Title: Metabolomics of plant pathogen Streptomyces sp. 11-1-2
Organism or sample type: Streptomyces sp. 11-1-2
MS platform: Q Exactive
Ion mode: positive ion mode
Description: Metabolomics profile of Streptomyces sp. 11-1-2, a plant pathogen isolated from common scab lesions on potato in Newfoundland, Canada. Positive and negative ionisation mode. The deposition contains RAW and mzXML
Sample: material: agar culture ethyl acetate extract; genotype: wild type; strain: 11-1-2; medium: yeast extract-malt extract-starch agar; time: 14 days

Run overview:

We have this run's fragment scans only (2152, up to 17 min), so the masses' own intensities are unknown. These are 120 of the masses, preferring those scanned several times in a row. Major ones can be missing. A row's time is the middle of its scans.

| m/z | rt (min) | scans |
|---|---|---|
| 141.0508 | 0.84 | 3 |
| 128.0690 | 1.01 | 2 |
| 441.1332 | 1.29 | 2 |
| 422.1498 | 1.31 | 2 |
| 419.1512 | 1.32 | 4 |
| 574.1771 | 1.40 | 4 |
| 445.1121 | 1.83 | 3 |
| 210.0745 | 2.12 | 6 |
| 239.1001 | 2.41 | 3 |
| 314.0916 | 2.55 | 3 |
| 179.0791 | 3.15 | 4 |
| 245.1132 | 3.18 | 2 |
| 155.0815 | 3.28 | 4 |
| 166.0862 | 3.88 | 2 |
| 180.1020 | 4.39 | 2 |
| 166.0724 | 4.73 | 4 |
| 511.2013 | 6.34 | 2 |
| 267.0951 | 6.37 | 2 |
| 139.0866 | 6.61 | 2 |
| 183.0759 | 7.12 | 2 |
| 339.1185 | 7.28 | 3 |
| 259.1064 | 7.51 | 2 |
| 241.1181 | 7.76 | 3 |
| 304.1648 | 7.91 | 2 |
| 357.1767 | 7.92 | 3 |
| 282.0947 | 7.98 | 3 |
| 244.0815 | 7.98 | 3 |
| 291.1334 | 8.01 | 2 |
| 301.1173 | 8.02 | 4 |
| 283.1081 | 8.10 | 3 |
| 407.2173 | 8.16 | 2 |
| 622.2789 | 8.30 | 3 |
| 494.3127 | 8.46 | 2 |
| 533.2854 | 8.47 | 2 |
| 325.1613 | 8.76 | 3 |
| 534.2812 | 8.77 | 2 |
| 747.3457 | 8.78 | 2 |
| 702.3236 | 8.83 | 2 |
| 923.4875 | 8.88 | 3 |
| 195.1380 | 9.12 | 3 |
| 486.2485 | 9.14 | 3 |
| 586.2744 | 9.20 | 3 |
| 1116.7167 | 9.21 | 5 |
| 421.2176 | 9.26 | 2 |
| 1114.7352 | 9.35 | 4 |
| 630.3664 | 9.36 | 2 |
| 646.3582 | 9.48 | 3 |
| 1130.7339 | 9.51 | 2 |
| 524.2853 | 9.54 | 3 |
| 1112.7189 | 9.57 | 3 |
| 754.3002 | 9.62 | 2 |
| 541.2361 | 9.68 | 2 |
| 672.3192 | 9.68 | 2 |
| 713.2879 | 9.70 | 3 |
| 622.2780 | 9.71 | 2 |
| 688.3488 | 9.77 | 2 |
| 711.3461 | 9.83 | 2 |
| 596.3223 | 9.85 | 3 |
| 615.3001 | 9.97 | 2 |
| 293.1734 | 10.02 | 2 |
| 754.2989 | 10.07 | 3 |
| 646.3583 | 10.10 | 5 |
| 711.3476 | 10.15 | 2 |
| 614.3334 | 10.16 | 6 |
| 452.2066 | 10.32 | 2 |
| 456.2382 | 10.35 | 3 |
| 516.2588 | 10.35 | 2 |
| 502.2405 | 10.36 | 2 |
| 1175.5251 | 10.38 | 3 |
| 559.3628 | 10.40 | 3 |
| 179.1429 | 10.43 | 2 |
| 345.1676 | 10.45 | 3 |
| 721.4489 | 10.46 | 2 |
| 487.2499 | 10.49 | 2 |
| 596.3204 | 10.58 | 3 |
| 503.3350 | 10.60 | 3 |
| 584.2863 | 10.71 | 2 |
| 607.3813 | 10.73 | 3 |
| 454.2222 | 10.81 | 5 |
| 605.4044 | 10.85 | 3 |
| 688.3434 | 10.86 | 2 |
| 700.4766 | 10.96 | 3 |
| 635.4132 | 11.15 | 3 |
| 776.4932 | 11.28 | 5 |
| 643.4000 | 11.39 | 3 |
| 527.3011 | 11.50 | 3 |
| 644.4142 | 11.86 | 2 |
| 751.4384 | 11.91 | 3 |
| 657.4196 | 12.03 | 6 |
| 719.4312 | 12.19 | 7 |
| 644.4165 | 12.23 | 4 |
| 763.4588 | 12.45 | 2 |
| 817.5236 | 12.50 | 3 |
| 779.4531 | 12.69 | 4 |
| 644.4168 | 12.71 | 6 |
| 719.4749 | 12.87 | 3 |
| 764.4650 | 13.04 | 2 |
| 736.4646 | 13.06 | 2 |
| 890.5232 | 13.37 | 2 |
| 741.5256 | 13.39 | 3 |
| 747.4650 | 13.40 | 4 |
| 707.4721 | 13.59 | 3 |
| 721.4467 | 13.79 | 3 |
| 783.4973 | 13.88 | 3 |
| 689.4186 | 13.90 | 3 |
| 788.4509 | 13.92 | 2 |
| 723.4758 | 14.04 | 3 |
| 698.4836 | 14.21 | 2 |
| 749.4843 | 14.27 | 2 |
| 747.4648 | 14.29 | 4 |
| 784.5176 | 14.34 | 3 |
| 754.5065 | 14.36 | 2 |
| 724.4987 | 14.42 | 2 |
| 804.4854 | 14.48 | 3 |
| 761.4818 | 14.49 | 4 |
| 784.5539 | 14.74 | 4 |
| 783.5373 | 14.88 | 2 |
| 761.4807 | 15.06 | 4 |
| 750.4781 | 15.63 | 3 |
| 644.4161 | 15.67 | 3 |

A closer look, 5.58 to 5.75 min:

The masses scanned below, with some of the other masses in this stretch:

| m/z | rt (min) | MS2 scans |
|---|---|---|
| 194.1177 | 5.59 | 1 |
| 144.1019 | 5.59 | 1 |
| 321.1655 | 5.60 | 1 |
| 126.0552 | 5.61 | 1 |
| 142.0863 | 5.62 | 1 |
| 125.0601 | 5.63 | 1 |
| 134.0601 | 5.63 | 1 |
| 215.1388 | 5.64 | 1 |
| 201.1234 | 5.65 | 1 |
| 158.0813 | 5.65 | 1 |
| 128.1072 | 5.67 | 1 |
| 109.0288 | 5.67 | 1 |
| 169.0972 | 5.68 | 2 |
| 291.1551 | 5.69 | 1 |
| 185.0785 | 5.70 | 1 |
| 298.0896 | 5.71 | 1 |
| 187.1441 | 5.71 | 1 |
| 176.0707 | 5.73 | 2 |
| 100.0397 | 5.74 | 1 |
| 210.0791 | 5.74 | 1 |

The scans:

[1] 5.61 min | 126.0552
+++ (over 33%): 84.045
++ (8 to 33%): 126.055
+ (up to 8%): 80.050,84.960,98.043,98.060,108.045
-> Neutral losses: C2H2O to 84.045. Likely formula C6H7NO2 ([M+H]+, ion C6H8NO2+). (p = 0.89).
Possible structures for C6H7NO2 [M+H]+ (probability):
- 1-(3-hydroxy-1H-pyrrol-2-yl)ethanone, CC(=O)c1[nH]ccc1O (0.04)
- CC(=O)c1cc[nH]c1O (in silico) (0.04)
- 1-(5-hydroxy-1H-pyrrol-2-yl)ethanone, CC(=O)c1ccc(O)[nH]1 (0.04)
- none of these (0.88)

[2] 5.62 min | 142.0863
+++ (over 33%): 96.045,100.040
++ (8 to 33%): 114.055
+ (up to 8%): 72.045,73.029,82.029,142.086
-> Ion formula C7H12NO2+; adduct and structure open. (p = 1.00)

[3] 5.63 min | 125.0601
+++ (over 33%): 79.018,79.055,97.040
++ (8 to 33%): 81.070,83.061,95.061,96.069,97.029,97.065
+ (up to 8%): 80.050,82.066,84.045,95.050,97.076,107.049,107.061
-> Neutral losses: C2H4 to 97.029, CO2 to 81.070, CH2O2 to 79.055, C2H6O to 79.018. Best ion formula, uncertain: C7H9O2+. The call may need more than this one scan.

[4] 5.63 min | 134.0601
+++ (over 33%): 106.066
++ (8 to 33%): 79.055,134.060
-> Ion formula C8H8NO+; adduct and structure open. (p = 1.00).
Possible structures (probability):
- 2-Amino-3-methylbenzoic acid, Cc1cccc(C(=O)O)c1N as [M+H-H2O]+ (0.27)
- 2-Oxindole, O=C1Cc2ccccc2N1 as [M+H]+ (0.05)
- Mandelonitrile, N#CC(O)c1ccccc1 as [M+H]+ (0.04)
- 2-Amino-4-methylbenzoic acid, Cc1ccc(C(=O)O)c(N)c1 as [M+H-H2O]+ (0.03)
- none of these (0.61)

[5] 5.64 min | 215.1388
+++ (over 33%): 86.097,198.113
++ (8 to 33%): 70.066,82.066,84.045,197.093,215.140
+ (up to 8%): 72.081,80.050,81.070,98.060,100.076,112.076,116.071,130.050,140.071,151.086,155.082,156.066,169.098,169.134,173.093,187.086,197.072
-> Likely formula C10H18N2O3 ([M+H]+, ion C10H19N2O3+). (p = 0.94). Likely class: Carboxylic acids and derivatives.
Possible structures for C10H18N2O3 [M+H]+ (probability):
- 2-amino-5-oxo-5-piperidin-1-ylpentanoic acid, NC(CCC(=O)N1CCCCC1)C(=O)O (in silico) (0.13)
- none of these (0.87)

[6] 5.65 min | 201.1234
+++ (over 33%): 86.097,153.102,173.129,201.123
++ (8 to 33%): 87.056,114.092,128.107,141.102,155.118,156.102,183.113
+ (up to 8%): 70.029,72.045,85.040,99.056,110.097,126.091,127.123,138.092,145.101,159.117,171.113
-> Ion formula C9H17N2O3+; adduct and structure open. (p = 1.00) Likely class: Carboxylic acids and derivatives.

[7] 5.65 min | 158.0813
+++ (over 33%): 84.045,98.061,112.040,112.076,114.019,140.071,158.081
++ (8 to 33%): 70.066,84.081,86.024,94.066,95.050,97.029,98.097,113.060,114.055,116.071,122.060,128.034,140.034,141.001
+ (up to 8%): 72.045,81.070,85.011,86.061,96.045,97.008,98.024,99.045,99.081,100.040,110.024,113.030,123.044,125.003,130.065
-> Likely formula C7H11NO3 ([M+H]+, ion C7H12NO3+). (p = 0.84)

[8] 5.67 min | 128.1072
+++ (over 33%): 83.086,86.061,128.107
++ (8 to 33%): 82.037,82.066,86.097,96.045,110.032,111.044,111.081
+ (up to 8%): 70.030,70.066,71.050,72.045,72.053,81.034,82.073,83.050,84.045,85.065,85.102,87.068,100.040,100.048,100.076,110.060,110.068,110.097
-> Neutral losses: NH3 to 111.081, C2H2O to 86.097, C3H6 to 86.061, CH3NO to 83.086. Likely formula C7H13NO ([M+H]+, ion C7H14NO+). (p = 0.75)

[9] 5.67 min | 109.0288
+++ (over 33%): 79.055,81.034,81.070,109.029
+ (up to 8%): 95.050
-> Neutral losses: CO to 81.034. Best ion formula, uncertain: C6H5O2+. May be an in-source fragment. (p = 0.89)

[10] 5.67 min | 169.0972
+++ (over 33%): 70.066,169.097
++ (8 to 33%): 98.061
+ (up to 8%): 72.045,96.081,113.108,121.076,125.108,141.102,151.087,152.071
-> Neutral losses: CO to 141.102. Likely Cyclo(-Ala-Pro), CC1N=C(O)C2CCCN2C1=O (C8H12N2O2, [M+H]+). (p = 0.71). Likely class: Carboxylic acids and derivatives.
Possible structures for C8H12N2O2 [M+H]+ (probability):
- Cyclo(-Ala-Pro), CC1N=C(O)C2CCCN2C1=O (0.71)
- none of these (0.29)

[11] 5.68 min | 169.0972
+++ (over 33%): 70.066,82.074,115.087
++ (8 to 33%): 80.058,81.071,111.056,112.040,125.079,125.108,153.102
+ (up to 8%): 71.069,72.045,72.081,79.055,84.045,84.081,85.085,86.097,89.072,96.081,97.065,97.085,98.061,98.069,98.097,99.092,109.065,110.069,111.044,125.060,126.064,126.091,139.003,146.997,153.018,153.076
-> Neutral losses: CO2 to 125.108. Likely formula C8H12N2O2 ([M+H]+, ion C8H13N2O2+). (p = 0.87).
Possible structures for C8H12N2O2 [M+H]+ (probability):
- Hexamethylene diisocyanate, O=C=NCCCCCCN=C=O (0.10)
- none of these (0.90)

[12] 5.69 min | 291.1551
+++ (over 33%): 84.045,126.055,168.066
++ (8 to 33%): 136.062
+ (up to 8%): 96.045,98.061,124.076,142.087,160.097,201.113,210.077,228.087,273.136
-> Best ion formula, uncertain: C12H23N2O6+. (p = 0.64)

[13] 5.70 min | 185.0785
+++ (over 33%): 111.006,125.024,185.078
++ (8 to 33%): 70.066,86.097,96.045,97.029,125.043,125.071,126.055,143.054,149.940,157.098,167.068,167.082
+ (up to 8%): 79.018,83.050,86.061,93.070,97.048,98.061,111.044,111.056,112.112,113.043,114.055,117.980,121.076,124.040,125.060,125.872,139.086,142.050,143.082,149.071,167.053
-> Neutral losses: H2O to 167.068. By mass alone: 126.055 C6H8NO2+, 125.071 C6H9N2O+, 125.024 C6H5O3+, 121.076 C7H9N2+, 114.055 C5H8NO2+.

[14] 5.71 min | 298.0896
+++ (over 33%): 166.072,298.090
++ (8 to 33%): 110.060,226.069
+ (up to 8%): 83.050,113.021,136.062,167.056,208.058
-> Best ion formula, uncertain: C11H17NNaO7+. This ion alone may not settle the call.

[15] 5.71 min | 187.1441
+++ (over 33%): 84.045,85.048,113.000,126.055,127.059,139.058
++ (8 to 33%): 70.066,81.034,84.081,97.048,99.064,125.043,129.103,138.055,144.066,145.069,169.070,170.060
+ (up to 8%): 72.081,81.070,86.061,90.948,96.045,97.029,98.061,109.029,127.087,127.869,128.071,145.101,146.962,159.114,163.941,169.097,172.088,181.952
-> By mass alone: 129.103 C6H13N2O+, 128.071 C6H10NO2+, 127.087 C6H11N2O+, 84.045 C4H6NO+, 81.070 C6H9+. Commonly read as 84.045 (glutamate or glutamine fragment), though other structures fit.

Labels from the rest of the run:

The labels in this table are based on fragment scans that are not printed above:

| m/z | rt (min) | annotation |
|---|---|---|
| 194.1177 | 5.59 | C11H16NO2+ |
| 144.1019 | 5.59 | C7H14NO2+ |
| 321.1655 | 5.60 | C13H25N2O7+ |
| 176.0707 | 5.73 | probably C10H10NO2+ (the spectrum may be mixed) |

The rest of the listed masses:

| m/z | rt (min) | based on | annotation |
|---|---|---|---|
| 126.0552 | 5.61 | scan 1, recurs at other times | probably C6H7NO2 [M+H]+ (perhaps background, or a peak's tail) |
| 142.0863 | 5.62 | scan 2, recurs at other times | C7H12NO2+ (perhaps background, or a peak's tail) |
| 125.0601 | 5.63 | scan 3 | tentatively C7H9O2+ |
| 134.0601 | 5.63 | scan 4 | C8H8NO+ |
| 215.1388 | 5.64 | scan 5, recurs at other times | probably C10H18N2O3 [M+H]+ (perhaps background, or a peak's tail) |
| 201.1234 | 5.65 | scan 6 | C9H17N2O3+ |
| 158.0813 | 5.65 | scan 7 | probably C7H11NO3 [M+H]+ |
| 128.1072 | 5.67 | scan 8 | probably C7H13NO [M+H]+ |
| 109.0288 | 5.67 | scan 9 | tentatively C6H5O2+ |
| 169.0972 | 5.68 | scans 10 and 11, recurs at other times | likely Cyclo(-Ala-Pro), C8H12N2O2 [M+H]+ (perhaps background, or a peak's tail) |
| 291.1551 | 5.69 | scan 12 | tentatively C12H23N2O6+ |
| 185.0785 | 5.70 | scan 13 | unassigned |
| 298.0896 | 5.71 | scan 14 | tentatively C11H17NNaO7+ |
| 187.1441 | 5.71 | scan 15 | unassigned |
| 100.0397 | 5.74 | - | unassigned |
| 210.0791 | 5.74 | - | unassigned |